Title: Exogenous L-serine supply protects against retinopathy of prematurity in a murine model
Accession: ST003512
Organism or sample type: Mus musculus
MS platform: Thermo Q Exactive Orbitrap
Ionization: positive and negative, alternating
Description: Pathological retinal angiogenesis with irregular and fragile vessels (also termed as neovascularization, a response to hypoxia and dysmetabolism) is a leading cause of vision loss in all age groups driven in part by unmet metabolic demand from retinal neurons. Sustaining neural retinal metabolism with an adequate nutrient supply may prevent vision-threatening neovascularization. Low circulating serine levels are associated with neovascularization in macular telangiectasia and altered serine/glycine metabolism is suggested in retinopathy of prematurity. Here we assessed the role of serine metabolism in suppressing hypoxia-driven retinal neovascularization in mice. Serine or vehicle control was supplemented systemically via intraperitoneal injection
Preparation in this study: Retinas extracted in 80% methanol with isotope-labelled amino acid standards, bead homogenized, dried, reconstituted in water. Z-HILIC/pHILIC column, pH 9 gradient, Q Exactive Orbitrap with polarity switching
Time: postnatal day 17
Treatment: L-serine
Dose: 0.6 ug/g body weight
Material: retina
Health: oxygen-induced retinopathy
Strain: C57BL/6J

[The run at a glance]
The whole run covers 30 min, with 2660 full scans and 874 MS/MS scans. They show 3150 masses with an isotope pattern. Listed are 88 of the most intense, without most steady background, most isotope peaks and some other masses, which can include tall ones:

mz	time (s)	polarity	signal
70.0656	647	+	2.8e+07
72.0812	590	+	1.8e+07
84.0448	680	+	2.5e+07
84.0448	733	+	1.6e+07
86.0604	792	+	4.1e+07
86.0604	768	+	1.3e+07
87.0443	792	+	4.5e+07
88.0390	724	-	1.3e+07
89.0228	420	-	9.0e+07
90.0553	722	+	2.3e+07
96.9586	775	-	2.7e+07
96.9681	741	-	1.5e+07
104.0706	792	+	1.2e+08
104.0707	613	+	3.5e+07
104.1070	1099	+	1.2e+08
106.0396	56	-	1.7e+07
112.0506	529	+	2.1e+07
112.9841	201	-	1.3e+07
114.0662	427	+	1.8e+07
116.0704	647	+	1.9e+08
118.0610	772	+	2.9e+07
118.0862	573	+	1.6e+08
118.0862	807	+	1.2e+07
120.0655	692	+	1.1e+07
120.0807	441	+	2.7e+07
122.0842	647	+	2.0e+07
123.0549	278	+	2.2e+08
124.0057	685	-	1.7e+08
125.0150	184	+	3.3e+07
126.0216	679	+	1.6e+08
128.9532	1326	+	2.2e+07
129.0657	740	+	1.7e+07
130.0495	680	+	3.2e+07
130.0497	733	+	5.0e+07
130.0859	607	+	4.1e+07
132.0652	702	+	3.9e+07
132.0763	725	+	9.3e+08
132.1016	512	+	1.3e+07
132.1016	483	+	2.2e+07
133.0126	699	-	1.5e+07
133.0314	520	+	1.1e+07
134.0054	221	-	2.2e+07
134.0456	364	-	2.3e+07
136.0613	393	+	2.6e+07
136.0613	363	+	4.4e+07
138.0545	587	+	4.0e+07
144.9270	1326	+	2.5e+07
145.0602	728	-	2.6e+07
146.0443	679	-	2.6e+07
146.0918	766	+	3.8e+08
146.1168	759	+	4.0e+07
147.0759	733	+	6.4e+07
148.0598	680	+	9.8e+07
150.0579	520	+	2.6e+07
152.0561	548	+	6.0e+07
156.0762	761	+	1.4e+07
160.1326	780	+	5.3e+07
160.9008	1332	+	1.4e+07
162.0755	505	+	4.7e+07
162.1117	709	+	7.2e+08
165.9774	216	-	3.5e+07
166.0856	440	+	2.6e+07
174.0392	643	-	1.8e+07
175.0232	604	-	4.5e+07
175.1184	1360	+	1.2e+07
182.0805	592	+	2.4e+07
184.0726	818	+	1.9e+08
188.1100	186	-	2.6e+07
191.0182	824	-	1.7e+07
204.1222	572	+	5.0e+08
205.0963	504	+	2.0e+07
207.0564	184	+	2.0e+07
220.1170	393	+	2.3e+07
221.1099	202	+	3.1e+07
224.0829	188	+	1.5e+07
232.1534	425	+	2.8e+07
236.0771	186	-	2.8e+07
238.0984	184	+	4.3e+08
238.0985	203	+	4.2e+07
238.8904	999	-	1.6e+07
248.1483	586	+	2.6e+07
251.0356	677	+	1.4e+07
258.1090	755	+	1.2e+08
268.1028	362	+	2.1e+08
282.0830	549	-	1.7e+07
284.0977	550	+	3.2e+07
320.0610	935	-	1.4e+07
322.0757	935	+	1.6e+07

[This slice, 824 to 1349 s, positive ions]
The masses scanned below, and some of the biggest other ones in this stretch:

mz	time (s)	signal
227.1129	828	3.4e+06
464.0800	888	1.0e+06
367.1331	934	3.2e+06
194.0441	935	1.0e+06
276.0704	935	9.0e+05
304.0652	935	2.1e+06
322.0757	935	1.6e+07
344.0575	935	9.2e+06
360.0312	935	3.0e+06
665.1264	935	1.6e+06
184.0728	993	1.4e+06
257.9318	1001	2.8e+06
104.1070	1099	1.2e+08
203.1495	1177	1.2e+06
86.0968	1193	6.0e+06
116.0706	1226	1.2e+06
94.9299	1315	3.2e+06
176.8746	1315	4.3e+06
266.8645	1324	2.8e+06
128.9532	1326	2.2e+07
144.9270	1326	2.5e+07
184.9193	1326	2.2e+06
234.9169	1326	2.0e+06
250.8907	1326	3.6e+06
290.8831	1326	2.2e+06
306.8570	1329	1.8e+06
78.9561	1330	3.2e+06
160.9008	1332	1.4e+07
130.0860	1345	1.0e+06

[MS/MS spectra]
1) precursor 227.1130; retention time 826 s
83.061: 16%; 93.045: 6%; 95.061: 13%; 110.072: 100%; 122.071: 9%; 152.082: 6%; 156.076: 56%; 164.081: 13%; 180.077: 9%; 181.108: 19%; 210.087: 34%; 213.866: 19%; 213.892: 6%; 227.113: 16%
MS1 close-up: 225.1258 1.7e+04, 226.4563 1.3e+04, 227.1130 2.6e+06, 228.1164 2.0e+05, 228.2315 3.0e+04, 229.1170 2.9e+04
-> [M+H]+ of Carnosine (C9H14N4O3); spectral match. NCCC(=O)NC(Cc1c[nH]cn1)C(=O)O Isomers are not excluded. Class: Peptidomimetics.
Peaks:
227.113: C9H15N4O3+ (precursor)
210.087: C9H12N3O3+ loss of NH3
181.108: C8H13N4O+ loss of CH2O2
180.077: C8H10N3O2+ loss of CH5NO
164.081: C8H10N3O+ loss of CH5NO2
156.076: C6H10N3O2+ loss of C3H5NO
152.082: C7H10N3O+ loss of C2H5NO2
122.071: C6H8N3+ loss of C3H7NO3
110.072: C5H8N3+ histidine immonium
95.061: C5H7N2+ loss of C4H8N2O3
93.045: C5H5N2+ loss of C4H10N2O3
83.061: C4H7N2+ loss of C5H8N2O3

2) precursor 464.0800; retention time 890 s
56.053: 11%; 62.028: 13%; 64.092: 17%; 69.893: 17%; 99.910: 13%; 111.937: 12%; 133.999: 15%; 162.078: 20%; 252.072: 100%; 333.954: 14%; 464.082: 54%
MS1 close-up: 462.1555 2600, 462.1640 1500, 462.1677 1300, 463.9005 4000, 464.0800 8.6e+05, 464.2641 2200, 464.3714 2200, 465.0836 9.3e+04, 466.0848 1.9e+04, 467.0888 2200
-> Likely N(6)-(1,2-dicarboxyethyl)-AMP, O=C(O)CC(Nc1ncnc2c1ncn2C1OC(COP(=O)(O)O)C(O)C1O)C(=O)O (C14H18N5O11P, [M+H]+).
Chance of each structure for C14H18N5O11P [M+H]+:
N(6)-(1,2-dicarboxyethyl)-AMP, O=C(O)CC(Nc1ncnc2c1ncn2C1OC(COP(=O)(O)O)C(O)C1O)C(=O)O: 75%
something else: 25%
Peaks:
464.082: C14H19N5O11P+ (precursor)
162.078: C7H8N5+

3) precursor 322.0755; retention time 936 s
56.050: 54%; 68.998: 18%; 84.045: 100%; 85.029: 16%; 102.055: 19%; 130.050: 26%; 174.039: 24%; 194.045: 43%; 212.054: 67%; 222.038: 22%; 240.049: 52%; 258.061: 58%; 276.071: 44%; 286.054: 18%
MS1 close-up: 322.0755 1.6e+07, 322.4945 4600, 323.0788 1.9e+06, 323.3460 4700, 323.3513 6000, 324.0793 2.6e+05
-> Ion C11H16NO10+, likely [M+H]+ of C11H15NO10; structure open. Class: Carboxylic acids and derivatives.
Chance of each structure for C11H15NO10 [M+H]+:
O=C(O)CCC(NC(=O)CC(O)(CC(=O)O)C(=O)O)C(=O)O: 37%
O=C(O)CCC(NC(=O)C(O)(CC(=O)O)CC(=O)O)C(=O)O: 11%
NC(CCC(=O)O)C(=O)OC(CC(=O)O)(CC(=O)O)C(=O)O: 6%
something else: 46%
Peaks:
276.071: C10H14NO8+ loss of CH2O2
258.061: C10H12NO7+ loss of CH2O2 + H2O
194.045: C9H8NO4+
174.039: C6H8NO5+ loss of C5H8O5
130.050: C5H8NO3+ loss of C6H8O7
102.055: C4H8NO2+
85.029: C4H5O2+
84.045: C4H6NO+
68.998: C3HO2+
56.050: C3H6N+

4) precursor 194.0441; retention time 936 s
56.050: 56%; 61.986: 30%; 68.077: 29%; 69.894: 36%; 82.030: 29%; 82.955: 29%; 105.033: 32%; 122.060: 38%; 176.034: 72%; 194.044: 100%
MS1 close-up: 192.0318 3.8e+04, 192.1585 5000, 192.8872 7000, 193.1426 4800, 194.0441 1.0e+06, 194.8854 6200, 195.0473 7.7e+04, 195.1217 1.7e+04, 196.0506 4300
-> Appears at about the same time as scan 3, which has this ion among its fragments, so it may be a piece formed before the scan. From this scan alone: Ion C9H8NO4+, likely [M+H]+ of C9H7NO4; structure open.

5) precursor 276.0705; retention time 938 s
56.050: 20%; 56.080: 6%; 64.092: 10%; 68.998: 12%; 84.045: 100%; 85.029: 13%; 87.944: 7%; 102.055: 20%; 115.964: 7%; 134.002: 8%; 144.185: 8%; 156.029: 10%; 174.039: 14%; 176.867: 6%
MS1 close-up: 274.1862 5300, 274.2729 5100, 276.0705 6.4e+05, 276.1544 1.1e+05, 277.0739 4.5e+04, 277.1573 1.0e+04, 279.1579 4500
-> Elutes with scan 3, which has this ion among its fragments, so it may be a piece formed before the scan. From this scan alone: Best ion formula, uncertain: C10H14NO8+. Class: Carboxylic acids and derivatives.
Peaks:
174.039: C6H8NO5+ loss of C4H6O3
156.029: C6H6NO4+ loss of C4H8O4
102.055: C4H8NO2+ loss of C6H6O6
85.029: C4H5O2+ loss of C6H9NO6
84.045: C4H6NO+ loss of C6H8O7
68.998: C3HO2+
56.050: C3H6N+

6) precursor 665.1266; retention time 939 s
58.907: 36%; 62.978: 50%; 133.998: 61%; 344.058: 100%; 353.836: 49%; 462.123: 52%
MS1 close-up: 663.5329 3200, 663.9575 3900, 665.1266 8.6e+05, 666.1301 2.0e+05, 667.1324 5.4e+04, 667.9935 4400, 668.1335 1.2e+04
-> Elutes with scan 3, and the two masses fit one molecule, C11H15NO10, as [M+H]+ there and [2M+Na]+ here. The ion is then C22H30N2NaO20+.
Peaks:
344.058: C11H15NNaO10+
133.998: C5H3NaO3+•

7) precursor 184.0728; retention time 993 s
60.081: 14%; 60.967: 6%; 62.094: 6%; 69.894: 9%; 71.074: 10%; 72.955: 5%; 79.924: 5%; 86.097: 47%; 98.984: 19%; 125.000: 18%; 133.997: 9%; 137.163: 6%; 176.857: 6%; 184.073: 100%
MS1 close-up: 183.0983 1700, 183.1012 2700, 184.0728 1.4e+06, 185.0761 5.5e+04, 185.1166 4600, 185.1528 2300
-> Ion formula C5H15NO4P+; adduct and structure open.
Chance of each structure for C5H14NO4P [M]+:
Phosphocholine, C[N+](C)(C)CCOP(=O)([O-])O: 46%
something else: 54%
Peaks:
184.073: C5H15NO4P+ (precursor)
125.000: C2H6O4P+ loss of C3H9N
98.984: H4O4P+ loss of C5H11N
86.097: C5H12N+ loss of H3PO4
60.081: C3H10N+ loss of C2H5O4P

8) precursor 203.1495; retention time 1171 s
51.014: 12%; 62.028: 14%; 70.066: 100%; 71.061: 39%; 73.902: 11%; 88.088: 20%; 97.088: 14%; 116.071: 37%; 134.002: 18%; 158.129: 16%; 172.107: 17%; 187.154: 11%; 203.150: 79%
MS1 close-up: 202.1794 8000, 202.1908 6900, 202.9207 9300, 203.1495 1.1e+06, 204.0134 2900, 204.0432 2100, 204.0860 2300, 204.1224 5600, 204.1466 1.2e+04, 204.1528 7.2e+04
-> Tentative: Symmetric dimethylarginine (C8H18N4O2, [M+H]+), CN=C(NC)NCCCC(N)C(=O)O, or a close isomer. The spectrum does not separate it from N,N-dimethylarginine (CN(C)C(=N)NCCCC(N)C(=O)O). Class: Organic acids and derivatives / Carboxylic acids and derivatives.
Peaks:
203.150: C8H19N4O2+ (precursor)
158.129: C7H16N3O+ loss of CH3NO
116.071: C5H10NO2+ loss of C3H9N3
88.088: C3H10N3+ loss of C5H9NO2
71.061: C3H7N2+ loss of C5H12N2O2
70.066: C4H8N+ loss of C4H11N3O2

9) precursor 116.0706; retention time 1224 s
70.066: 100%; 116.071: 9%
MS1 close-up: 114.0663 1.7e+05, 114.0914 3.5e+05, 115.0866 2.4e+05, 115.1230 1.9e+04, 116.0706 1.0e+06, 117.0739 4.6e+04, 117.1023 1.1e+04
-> Ion formula C5H10NO2+; adduct and structure open. Class: Carboxylic acids and derivatives.
Chance of each structure for C5H9NO2 [M+H]+:
Proline, O=C(O)C1CCCN1: 32%
something else: 68%
Peaks:
116.071: C5H10NO2+ (precursor)
70.066: C4H8N+ loss of CH2O2

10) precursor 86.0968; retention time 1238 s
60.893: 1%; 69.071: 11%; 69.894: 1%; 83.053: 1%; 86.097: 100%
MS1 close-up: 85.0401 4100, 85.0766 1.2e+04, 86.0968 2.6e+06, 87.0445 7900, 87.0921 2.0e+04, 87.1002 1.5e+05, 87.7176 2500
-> Best ion formula, uncertain: C5H12N+.
Peaks:
86.097: C5H12N+ (precursor)
69.071: C5H9+ loss of NH3

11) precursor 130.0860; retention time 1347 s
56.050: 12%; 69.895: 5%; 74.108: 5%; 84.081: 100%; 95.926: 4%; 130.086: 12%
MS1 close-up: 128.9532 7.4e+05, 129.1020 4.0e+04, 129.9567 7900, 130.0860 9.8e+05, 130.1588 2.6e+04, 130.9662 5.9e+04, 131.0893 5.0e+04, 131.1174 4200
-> Ion C6H12NO2+, likely [M+H]+ of C6H11NO2; structure open. Class: Carboxylic acids and derivatives.
Chance of each structure for C6H11NO2 [M+H]+:
Pipecolic acid, O=C(O)C1CCCCN1: 27%
something else: 73%
Peaks:
130.086: C6H12NO2+ (precursor)
84.081: C5H10N+ loss of CH2O2
56.050: C3H6N+ loss of C3H6O2

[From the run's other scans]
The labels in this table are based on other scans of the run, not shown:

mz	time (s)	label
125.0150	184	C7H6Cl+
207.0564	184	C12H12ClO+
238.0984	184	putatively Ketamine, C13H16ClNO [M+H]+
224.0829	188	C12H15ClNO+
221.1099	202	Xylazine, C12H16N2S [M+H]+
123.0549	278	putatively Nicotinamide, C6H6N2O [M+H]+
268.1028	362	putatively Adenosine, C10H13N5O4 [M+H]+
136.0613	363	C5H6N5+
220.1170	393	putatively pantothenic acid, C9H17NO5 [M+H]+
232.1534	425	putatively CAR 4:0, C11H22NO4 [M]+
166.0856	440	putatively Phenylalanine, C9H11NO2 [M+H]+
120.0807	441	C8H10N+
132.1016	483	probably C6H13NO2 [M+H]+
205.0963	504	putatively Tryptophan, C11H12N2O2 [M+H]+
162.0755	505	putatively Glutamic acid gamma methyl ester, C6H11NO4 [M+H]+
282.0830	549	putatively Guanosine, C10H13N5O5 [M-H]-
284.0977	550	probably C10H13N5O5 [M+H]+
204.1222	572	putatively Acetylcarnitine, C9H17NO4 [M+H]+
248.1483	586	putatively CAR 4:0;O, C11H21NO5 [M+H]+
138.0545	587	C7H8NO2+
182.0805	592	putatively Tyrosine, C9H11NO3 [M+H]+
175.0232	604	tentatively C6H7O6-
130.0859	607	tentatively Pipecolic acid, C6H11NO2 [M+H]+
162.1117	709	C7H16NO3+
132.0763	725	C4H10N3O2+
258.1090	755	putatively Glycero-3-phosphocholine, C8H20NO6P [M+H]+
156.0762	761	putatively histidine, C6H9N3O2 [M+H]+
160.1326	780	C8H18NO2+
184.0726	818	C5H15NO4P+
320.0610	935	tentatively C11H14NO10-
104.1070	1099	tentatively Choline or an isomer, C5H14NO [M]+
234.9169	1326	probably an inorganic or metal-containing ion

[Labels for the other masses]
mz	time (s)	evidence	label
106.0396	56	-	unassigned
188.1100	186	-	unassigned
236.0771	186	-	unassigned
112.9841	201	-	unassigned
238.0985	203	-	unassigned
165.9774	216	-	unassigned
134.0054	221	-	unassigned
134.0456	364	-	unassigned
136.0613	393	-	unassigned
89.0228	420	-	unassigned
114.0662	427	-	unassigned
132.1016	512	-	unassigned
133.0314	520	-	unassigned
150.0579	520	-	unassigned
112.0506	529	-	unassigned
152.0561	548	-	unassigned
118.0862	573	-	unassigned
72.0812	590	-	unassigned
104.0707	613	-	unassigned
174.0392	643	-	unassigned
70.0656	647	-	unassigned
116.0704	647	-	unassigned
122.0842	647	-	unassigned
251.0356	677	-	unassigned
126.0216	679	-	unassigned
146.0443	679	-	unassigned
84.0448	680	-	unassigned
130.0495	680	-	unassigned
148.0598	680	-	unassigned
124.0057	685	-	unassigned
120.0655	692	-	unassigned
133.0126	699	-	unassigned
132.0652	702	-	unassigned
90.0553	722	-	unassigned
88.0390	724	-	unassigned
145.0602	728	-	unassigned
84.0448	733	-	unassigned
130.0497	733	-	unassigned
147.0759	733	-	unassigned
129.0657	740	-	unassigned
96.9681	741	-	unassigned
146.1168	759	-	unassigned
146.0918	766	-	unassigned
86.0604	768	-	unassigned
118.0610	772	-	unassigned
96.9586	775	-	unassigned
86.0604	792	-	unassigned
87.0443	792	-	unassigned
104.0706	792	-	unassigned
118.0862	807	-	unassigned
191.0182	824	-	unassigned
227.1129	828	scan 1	putatively Carnosine, C9H14N4O3 [M+H]+
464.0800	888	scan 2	likely N(6)-(1,2-dicarboxyethyl)-AMP, C14H18N5O11P [M+H]+
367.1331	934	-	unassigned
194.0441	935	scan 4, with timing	C9H8NO4+, probably an in-source fragment of the molecule that gives 322.0757 (C11H15NO10)
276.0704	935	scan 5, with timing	C10H14NO8+, probably an in-source fragment of the molecule that gives 322.0757 (C11H15NO10)
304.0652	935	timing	probably [M+H-H2O]+ of the molecule that gives 322.0757 (C11H15NO10)
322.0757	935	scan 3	probably C11H15NO10 [M+H]+
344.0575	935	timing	probably [M+Na]+ of the molecule that gives 322.0757 (C11H15NO10)
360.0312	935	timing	probably [M+K]+ of the molecule that gives 322.0757 (C11H15NO10)
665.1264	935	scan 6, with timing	probably [2M+Na]+ of the molecule that gives 322.0757 (C11H15NO10)
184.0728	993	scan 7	C5H15NO4P+
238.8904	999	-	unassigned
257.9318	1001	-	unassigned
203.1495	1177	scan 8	tentatively Symmetric dimethylarginine or an isomer, C8H18N4O2 [M+H]+
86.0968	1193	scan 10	tentatively C5H12N+
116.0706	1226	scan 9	C5H10NO2+
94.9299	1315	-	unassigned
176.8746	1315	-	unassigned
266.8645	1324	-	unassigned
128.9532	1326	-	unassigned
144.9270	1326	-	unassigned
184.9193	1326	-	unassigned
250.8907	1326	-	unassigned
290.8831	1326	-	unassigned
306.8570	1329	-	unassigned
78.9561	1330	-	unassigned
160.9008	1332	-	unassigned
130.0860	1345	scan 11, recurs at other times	probably C6H11NO2 [M+H]+ (perhaps background, or a peak's tail)
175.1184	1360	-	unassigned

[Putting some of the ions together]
- At 935 s, 7 masses probably come from one molecule, C11H15NO10: 322.0757 [M+H]+, 344.0575 [M+Na]+, 360.0312 [M+K]+, 304.0652 [M+H-H2O]+, 665.1264 [2M+Na]+, 194.0441 fragment and 276.0704 fragment.